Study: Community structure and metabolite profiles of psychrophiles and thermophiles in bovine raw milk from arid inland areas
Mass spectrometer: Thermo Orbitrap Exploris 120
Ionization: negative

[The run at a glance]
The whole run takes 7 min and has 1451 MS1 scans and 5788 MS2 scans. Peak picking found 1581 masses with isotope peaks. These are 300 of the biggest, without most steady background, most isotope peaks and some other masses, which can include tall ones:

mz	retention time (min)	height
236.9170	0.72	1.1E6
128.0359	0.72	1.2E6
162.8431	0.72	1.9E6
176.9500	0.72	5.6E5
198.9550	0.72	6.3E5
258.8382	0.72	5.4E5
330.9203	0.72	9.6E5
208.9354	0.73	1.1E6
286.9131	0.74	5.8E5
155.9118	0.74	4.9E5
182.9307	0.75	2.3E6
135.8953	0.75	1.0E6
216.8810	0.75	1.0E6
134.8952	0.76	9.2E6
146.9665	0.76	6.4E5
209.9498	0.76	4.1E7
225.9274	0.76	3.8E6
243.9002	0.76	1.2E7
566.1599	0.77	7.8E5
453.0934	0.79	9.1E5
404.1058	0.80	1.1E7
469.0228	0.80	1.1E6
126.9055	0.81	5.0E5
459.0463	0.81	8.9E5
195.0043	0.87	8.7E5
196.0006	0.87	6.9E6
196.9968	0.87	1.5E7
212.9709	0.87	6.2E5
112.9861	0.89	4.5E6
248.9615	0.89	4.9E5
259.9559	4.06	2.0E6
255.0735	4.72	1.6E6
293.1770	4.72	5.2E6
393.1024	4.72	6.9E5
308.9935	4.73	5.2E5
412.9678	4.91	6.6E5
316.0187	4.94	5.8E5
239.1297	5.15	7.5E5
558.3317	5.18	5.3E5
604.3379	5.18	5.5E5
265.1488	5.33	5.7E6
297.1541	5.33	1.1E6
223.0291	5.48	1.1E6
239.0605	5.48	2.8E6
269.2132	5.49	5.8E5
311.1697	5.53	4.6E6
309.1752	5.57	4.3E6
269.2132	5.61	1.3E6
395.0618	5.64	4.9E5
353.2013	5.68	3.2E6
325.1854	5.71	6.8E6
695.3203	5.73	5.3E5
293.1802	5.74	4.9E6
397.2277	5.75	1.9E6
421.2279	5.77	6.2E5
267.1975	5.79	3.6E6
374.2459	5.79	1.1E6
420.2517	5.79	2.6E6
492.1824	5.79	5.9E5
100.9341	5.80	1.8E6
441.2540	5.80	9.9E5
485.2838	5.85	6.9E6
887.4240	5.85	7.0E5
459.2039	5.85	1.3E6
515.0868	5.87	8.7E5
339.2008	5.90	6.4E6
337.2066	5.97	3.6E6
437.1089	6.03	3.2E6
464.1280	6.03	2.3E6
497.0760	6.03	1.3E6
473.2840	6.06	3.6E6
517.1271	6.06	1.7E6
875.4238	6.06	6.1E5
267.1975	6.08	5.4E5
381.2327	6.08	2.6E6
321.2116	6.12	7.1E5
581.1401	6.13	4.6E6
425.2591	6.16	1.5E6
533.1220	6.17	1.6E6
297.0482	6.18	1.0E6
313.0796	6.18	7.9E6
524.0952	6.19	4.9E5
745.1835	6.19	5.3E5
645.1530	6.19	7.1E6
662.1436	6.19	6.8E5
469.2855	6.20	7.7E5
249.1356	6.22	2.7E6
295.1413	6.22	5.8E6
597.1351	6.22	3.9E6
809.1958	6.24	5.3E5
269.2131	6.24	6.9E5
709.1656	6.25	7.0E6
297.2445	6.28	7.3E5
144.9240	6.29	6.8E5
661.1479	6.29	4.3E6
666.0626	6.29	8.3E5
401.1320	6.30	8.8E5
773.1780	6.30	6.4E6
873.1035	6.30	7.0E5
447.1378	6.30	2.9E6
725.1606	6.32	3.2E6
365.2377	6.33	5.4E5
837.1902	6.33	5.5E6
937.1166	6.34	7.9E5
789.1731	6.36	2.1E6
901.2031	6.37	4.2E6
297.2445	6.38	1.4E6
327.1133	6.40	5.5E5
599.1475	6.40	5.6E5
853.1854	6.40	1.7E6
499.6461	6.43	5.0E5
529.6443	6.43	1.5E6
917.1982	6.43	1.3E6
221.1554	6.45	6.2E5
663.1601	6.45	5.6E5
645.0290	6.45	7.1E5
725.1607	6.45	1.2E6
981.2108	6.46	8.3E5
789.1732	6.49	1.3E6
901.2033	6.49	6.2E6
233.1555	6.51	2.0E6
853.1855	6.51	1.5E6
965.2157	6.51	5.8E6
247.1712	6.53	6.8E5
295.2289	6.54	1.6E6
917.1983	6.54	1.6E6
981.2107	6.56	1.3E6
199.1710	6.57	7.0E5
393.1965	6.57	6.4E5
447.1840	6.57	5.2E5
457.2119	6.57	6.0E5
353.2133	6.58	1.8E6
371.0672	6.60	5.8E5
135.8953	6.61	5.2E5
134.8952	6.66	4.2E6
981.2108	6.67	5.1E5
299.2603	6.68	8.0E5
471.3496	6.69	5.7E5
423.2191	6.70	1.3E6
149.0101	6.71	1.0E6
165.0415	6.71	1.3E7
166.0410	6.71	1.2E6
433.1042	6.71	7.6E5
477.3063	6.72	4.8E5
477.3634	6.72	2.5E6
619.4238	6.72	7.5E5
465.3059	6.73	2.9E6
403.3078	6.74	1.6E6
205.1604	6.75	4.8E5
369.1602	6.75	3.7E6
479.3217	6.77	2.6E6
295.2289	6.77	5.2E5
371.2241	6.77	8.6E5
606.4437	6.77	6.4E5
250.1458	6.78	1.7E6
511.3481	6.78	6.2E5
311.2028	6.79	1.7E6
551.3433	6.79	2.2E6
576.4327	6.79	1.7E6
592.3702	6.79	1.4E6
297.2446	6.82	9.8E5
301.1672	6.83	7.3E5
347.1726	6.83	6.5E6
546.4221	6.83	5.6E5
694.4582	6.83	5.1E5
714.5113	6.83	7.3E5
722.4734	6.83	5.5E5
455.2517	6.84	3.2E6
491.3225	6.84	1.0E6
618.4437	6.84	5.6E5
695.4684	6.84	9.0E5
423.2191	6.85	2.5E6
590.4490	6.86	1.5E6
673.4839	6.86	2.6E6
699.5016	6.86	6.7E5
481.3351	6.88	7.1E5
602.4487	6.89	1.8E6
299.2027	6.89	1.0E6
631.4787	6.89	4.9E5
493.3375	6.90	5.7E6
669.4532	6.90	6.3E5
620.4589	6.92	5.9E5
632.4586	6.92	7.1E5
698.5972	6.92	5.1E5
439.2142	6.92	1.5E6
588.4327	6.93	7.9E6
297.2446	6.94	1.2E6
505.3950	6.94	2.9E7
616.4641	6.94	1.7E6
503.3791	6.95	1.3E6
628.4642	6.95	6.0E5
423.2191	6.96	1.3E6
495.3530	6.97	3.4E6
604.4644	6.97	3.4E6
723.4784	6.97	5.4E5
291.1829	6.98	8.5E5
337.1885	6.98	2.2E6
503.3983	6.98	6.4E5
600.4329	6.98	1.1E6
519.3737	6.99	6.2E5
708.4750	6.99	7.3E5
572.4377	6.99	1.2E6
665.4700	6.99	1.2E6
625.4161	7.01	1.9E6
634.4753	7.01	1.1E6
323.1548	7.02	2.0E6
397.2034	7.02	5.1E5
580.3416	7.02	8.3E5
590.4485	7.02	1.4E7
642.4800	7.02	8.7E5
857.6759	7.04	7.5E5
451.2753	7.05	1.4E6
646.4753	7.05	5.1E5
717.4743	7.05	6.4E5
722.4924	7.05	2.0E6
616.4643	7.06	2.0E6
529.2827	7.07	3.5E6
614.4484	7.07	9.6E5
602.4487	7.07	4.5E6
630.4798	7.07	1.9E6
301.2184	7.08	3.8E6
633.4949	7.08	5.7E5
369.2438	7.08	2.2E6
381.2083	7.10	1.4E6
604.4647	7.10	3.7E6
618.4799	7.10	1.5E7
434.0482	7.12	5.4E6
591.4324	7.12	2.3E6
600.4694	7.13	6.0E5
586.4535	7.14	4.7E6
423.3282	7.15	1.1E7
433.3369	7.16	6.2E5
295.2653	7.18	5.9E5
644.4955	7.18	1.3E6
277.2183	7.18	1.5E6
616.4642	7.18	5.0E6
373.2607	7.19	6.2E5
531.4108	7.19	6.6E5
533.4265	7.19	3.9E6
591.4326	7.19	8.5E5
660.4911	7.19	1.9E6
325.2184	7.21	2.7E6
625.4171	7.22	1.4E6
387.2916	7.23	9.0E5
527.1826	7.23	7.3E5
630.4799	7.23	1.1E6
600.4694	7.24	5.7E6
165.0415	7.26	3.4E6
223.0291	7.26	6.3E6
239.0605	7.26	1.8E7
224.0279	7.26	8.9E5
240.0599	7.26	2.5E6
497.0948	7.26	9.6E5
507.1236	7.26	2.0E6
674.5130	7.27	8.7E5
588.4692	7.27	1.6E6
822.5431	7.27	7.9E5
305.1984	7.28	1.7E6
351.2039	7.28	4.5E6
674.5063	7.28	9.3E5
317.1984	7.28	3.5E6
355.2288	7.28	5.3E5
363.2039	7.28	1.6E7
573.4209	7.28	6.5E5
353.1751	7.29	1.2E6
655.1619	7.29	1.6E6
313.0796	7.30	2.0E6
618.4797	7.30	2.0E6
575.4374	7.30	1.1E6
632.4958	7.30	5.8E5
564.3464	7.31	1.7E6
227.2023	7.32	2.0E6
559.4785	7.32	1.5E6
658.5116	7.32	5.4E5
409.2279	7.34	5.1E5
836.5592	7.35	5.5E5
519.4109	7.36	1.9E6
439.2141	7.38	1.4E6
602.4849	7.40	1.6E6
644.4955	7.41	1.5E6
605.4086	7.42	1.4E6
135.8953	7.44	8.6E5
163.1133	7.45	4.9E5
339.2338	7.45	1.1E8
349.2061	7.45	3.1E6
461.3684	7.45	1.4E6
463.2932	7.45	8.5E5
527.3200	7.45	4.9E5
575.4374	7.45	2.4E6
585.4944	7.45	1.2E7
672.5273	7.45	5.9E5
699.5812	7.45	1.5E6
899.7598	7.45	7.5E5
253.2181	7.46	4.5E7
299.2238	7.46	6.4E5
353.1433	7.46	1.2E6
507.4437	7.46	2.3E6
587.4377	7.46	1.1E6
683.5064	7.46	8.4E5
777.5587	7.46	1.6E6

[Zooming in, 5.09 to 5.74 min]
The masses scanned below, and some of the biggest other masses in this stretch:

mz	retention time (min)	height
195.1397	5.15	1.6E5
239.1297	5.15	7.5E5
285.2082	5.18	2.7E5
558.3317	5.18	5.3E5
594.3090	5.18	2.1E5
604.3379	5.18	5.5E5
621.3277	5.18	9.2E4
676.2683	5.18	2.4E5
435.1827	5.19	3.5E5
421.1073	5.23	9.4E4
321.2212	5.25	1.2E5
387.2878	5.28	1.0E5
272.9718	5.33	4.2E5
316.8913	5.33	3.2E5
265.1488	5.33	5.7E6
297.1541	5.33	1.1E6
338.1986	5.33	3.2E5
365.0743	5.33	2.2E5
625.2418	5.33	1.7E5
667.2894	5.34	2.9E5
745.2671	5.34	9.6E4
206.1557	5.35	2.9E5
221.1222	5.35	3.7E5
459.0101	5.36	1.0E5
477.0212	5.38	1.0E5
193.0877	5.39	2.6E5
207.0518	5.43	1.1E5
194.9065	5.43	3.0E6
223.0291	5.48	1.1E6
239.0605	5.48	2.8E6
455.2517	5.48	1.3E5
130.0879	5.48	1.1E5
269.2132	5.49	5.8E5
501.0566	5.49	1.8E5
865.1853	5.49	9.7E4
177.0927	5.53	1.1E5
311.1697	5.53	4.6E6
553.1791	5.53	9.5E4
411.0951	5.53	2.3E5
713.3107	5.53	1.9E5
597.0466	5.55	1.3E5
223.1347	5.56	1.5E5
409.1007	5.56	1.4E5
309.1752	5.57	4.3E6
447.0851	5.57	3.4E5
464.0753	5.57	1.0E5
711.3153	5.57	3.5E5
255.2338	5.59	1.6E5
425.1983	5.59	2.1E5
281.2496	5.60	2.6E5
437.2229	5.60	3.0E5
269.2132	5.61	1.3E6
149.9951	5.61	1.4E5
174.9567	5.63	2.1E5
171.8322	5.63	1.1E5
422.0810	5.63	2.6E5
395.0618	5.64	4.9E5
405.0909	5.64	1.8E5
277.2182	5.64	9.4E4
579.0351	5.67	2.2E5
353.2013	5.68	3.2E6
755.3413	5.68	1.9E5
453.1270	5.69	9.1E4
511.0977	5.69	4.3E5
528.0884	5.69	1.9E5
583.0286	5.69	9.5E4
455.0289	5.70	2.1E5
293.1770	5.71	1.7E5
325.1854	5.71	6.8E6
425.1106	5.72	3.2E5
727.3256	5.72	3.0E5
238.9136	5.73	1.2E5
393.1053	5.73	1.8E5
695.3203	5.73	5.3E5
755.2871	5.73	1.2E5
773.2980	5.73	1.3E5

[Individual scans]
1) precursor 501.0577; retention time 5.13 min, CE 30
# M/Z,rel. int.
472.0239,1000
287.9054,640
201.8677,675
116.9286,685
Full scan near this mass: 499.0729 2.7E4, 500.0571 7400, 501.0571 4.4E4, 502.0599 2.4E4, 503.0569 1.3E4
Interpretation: Likely inorganic or metal-containing ion.

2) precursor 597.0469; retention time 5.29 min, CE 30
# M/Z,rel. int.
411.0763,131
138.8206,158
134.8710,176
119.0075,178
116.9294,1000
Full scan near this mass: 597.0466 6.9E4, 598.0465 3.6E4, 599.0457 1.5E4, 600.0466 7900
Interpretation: Likely inorganic or metal-containing ion.

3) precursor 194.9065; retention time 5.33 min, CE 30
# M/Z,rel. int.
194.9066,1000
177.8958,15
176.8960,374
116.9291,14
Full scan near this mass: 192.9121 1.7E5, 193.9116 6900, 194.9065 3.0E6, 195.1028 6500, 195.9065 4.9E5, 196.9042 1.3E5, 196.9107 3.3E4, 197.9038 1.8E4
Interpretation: Likely inorganic or metal-containing ion.

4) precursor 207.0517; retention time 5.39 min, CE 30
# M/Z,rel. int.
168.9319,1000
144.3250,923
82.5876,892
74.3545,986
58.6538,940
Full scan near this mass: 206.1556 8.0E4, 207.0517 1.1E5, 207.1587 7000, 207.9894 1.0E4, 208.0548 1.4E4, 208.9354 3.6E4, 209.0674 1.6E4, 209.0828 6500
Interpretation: The ion is C7H11O7-. A better scan would help confirm this.

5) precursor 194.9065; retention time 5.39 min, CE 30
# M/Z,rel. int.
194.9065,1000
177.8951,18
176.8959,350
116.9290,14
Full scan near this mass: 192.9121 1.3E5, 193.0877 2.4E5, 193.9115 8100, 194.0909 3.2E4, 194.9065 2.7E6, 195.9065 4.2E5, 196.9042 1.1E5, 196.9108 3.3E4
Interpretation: Likely inorganic or metal-containing ion.

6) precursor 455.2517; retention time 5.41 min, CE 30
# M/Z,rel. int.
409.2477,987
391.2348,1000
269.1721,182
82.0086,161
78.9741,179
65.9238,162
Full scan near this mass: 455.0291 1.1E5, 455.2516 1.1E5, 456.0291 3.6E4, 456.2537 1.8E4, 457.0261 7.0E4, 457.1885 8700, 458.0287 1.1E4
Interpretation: Losses from the precursor: CH2O2 to 409.2477, CH2O2 + H2O to 391.2348. No formula scored well. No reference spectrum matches. The spectrum may be mixed.

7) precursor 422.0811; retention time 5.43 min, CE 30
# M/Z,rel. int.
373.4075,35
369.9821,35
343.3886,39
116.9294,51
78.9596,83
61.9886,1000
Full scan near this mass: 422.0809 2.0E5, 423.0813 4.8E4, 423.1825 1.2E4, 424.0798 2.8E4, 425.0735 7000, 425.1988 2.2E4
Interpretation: Formula candidates: C22H17NO6P-, score 0.37. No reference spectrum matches.

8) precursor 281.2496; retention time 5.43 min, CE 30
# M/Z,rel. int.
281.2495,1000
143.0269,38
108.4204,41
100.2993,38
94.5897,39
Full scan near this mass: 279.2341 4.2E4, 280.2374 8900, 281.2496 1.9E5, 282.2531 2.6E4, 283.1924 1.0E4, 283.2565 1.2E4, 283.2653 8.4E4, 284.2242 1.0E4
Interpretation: The ion is C18H33O2-. A better scan would help confirm this.

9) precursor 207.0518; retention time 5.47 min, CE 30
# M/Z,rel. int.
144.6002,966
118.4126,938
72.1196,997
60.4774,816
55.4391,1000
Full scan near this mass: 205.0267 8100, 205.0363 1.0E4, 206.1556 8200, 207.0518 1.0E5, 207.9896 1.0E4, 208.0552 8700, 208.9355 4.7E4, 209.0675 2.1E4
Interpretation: The ion is C7H11O7-. A better scan would help confirm this. Much of the strong signal is not assigned to this ion.

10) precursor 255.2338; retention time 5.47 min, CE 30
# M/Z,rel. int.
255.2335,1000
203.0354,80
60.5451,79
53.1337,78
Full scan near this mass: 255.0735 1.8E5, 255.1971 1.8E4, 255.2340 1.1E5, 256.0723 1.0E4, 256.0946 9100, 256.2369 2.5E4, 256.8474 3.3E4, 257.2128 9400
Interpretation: Tentative composition C16H31O2-. A better scan would help confirm this. The spectrum may be mixed.

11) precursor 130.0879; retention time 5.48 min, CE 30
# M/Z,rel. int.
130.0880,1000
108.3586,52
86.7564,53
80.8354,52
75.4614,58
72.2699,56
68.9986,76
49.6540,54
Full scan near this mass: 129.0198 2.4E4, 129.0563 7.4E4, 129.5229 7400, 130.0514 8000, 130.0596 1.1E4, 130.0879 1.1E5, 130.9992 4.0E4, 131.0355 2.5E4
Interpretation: The ion is C6H12NO2-. A better scan would help confirm this.

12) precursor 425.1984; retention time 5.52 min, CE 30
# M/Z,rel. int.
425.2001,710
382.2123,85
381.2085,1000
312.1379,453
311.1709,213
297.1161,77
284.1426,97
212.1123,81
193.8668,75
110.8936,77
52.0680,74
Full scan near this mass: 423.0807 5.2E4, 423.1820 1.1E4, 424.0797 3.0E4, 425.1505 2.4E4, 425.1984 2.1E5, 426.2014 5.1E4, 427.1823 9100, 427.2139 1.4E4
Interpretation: The ion is C25H29O6-. A better scan would help confirm this.
Peak formulas, by exact mass: 312.1379 C19H20O4-•; 381.2085 C24H29O4-; 425.2001 C25H29O6- (precursor)

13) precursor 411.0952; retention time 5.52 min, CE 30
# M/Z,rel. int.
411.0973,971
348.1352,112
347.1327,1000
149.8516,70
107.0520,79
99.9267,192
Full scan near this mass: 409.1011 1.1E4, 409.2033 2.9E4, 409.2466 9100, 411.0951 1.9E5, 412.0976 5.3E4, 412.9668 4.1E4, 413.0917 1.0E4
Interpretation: Formula candidates: C20H16FN4O3S-, score 0.78. Top candidate: [M-H]- of C20H17FN4O3S. Under C20H16FN4O3S-: assigned product ions: 347.1327 C20H16FN4O-, 107.0520 C4H8FO2-. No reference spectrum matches.

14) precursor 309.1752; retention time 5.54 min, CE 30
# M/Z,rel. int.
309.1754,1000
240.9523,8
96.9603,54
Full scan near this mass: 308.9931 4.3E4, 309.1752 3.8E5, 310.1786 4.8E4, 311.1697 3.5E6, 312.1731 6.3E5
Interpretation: Likely C12-ae1s (tentative), CCCCCCCCCCCCOCCOS(=O)(=O)O or a close isomer (C14H30O5S, [M-H]-). A better scan would help confirm this.
Peak formulas, by exact mass: 96.9603 HO4S-; 309.1754 C14H29O5S- (precursor)

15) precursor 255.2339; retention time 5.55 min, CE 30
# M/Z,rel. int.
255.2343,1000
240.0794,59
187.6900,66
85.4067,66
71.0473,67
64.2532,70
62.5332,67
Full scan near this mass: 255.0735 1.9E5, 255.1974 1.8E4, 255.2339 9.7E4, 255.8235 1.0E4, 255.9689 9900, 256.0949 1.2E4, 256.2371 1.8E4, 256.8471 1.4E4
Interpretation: Tentative composition C16H31O2-. A better scan would help confirm this. The spectrum may be mixed.

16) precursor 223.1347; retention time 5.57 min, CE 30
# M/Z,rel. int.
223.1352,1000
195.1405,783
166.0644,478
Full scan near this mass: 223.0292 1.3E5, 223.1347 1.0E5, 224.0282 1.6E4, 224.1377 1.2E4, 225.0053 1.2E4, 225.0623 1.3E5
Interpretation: The ion is C13H19O3-. A better scan would help confirm this. The spectrum may be mixed.
Peak formulas, by exact mass: 166.0644 C9H10O3-•; 195.1405 C12H19O2-; 223.1352 C13H19O3- (precursor)

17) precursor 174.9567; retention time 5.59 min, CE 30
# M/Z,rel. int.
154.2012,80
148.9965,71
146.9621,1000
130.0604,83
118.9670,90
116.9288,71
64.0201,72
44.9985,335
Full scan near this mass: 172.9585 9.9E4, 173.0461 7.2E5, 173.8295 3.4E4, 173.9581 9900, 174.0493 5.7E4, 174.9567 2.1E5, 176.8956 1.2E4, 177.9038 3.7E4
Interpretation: Likely inorganic or metal-containing ion.

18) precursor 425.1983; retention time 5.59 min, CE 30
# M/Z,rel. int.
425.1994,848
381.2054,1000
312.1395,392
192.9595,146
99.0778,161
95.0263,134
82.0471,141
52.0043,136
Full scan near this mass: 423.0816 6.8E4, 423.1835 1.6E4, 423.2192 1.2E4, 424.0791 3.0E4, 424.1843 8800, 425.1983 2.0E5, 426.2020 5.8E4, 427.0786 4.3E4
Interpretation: Tentative composition C25H29O6-.

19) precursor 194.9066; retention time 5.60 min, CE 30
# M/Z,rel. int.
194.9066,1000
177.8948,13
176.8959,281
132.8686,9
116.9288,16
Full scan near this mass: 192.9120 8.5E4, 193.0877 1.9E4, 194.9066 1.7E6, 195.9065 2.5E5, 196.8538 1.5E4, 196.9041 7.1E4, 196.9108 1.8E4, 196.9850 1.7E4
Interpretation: Likely inorganic or metal-containing ion.

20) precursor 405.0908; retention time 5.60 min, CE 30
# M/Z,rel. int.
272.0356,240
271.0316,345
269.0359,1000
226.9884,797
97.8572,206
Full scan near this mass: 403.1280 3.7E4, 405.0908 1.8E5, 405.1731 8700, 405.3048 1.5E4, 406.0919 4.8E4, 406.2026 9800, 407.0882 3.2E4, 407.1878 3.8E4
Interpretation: Formula candidates: C19H15F2N2O6-, score 0.50. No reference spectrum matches.

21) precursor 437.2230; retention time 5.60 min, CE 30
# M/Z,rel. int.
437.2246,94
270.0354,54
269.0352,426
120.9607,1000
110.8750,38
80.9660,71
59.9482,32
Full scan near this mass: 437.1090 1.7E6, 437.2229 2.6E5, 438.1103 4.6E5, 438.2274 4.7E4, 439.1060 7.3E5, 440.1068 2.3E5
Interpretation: Formula candidates: C20H37O8S-, score 0.14. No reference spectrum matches. The spectrum may be mixed.

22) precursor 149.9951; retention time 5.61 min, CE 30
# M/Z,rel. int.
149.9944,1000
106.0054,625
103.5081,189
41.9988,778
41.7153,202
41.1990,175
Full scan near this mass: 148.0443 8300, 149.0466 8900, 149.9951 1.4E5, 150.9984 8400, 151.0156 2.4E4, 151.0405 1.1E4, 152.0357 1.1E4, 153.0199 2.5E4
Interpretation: Ion C5N3O3-, likely [M-H]- of C5HN3O3; structure open.

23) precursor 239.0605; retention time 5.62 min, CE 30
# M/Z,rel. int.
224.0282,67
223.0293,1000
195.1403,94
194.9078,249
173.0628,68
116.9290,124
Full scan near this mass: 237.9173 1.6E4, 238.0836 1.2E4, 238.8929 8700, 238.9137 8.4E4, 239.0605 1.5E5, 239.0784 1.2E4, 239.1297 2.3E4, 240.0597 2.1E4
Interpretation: Formula candidates: C9H11N4O2S-, score 0.12. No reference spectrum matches.

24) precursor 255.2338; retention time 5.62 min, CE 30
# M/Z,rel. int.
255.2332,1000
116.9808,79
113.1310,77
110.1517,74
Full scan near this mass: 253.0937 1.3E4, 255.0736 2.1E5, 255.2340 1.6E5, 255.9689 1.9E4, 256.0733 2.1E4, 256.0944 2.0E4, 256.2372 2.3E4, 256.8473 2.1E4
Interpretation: Tentative composition C16H31O2-. The spectrum may be mixed.

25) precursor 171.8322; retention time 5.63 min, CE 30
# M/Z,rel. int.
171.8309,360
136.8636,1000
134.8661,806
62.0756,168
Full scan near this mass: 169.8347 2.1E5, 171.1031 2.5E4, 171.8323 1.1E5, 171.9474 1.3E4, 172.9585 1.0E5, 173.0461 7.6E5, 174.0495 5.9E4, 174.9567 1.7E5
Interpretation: Likely inorganic or metal-containing ion. A better scan would help confirm this.

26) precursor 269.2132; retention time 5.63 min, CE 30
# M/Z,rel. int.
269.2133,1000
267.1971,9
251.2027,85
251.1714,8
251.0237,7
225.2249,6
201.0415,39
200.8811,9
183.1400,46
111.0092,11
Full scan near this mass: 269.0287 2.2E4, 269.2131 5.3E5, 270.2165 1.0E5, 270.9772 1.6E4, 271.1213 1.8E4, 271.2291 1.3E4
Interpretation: The ion is C16H29O3-.
Peak formulas, by exact mass: 183.1400 C11H19O2-; 251.2027 C16H27O2-; 269.2133 C16H29O3- (precursor)

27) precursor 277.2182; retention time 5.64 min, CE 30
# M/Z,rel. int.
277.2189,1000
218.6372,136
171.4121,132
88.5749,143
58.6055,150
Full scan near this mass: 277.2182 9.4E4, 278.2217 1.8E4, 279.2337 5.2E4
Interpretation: Tentative composition C18H29O2-. May be an in-source fragment.

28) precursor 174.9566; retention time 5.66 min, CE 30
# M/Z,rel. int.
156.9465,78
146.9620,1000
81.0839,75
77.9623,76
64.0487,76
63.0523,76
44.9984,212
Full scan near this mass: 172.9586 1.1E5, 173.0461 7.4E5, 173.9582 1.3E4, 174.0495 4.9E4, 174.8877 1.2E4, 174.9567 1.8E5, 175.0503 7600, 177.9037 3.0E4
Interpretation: Ion CH5O6P2-, likely [M-H]- of CH6O6P2; structure open. A better scan would help confirm this.
Peak formulas, by exact mass: 44.9984 CHO2-; 146.9620 H5O5P2-; 156.9465 CH3O5P2-
Chance of each structure for CH6O6P2 [M-H]-: Medronic acid, O=P(O)(O)CP(=O)(O)O, p=39%; not listed, p=61%

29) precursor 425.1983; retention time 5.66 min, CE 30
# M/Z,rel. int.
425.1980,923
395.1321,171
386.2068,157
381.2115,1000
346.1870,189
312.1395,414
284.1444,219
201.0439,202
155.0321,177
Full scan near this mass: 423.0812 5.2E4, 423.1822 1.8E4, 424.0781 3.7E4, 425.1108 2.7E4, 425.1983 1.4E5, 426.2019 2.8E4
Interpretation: The ion is C25H29O6-. A better scan would help confirm this.

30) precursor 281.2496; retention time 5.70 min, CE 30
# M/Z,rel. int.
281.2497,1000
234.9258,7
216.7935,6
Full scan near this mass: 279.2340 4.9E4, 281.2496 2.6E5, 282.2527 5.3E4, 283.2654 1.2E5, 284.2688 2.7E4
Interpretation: The ion is C18H33O2-. A better scan would help confirm this.

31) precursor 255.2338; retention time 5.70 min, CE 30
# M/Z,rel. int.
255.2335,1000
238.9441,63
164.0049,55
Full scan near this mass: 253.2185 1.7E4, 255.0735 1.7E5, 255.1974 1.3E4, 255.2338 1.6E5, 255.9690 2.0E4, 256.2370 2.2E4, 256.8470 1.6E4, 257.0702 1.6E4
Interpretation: The ion is C16H31O2-. A better scan would help confirm this. The spectrum may be mixed.

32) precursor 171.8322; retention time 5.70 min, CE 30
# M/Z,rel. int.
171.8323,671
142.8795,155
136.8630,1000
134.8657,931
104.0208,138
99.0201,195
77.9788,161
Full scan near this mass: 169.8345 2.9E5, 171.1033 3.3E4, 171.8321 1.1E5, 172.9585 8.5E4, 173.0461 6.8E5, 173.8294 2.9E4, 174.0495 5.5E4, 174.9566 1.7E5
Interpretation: Likely inorganic or metal-containing ion. A better scan would help confirm this.

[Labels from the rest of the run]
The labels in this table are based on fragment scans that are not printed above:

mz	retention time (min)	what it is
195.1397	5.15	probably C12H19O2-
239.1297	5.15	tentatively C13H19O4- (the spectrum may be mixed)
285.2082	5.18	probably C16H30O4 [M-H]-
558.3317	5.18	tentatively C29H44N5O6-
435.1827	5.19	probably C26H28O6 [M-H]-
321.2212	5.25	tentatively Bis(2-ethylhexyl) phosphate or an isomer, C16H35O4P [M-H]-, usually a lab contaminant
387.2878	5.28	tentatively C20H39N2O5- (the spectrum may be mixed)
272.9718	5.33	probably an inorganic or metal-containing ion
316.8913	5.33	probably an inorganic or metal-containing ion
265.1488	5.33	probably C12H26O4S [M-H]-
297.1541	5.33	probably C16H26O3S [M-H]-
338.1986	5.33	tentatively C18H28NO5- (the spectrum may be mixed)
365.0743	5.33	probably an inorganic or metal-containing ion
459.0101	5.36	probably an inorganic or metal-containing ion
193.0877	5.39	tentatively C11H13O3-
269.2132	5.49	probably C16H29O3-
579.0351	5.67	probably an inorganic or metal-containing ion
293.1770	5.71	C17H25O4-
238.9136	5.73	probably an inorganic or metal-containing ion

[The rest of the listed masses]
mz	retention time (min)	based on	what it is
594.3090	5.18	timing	probably [M+Cl]- of the molecule that gives 558.3317 (tentatively C29H45N5O6)
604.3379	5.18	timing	probably [M+HCOO]- of the molecule that gives 558.3317 (tentatively C29H45N5O6)
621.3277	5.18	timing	probably [M+NO3]- of the molecule that gives 558.3317 (tentatively C29H45N5O6)
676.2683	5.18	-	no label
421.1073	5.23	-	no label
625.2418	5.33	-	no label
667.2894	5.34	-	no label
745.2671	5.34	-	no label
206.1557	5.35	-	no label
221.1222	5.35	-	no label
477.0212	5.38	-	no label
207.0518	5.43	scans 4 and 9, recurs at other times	probably C7H11O7- (perhaps background, or a peak's tail)
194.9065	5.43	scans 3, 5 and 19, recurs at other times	probably an inorganic or metal-containing ion (perhaps background, or a peak's tail)
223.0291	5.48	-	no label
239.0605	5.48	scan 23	no label
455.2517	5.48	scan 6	no label
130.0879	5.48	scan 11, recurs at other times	probably C6H12NO2- (perhaps background, or a peak's tail)
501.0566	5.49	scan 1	probably an inorganic or metal-containing ion
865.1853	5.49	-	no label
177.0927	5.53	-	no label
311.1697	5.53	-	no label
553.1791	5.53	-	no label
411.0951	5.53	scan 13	no label
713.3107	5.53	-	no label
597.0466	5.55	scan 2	probably an inorganic or metal-containing ion
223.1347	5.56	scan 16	probably C13H19O3- (the spectrum may be mixed)
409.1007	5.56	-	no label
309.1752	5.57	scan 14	likely C12-ae1s (tentative) or an isomer, C14H30O5S [M-H]-, usually a lab contaminant
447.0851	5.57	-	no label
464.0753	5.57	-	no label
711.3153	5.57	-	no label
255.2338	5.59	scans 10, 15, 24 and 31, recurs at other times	tentatively C16H31O2- (the spectrum may be mixed) (perhaps background, or a peak's tail)
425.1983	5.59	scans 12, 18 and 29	probably C25H29O6-
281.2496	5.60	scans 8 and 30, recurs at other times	probably C18H33O2- (perhaps background, or a peak's tail)
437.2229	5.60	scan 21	no label
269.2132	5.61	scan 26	C16H29O3-
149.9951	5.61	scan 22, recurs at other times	probably C5HN3O3 [M-H]- (perhaps background, or a peak's tail)
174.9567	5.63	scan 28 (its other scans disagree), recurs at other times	probably CH6O6P2 [M-H]- (perhaps background, or a peak's tail)
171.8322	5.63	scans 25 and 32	probably an inorganic or metal-containing ion
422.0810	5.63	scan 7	no label
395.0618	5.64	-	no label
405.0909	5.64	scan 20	no label
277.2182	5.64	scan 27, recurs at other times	tentatively C18H29O2- (perhaps background, or a peak's tail)
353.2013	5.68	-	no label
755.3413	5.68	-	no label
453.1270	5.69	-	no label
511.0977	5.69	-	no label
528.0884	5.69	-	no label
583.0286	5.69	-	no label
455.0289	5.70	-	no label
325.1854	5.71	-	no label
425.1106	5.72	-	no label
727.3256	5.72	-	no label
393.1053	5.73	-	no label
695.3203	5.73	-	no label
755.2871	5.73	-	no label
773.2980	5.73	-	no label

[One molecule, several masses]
- At 5.18 min, 4 masses probably come from one molecule, C29H45N5O6: 558.3317 [M-H]-, 604.3379 [M+HCOO]-, 594.3090 [M+Cl]- and 621.3277 [M+NO3]-.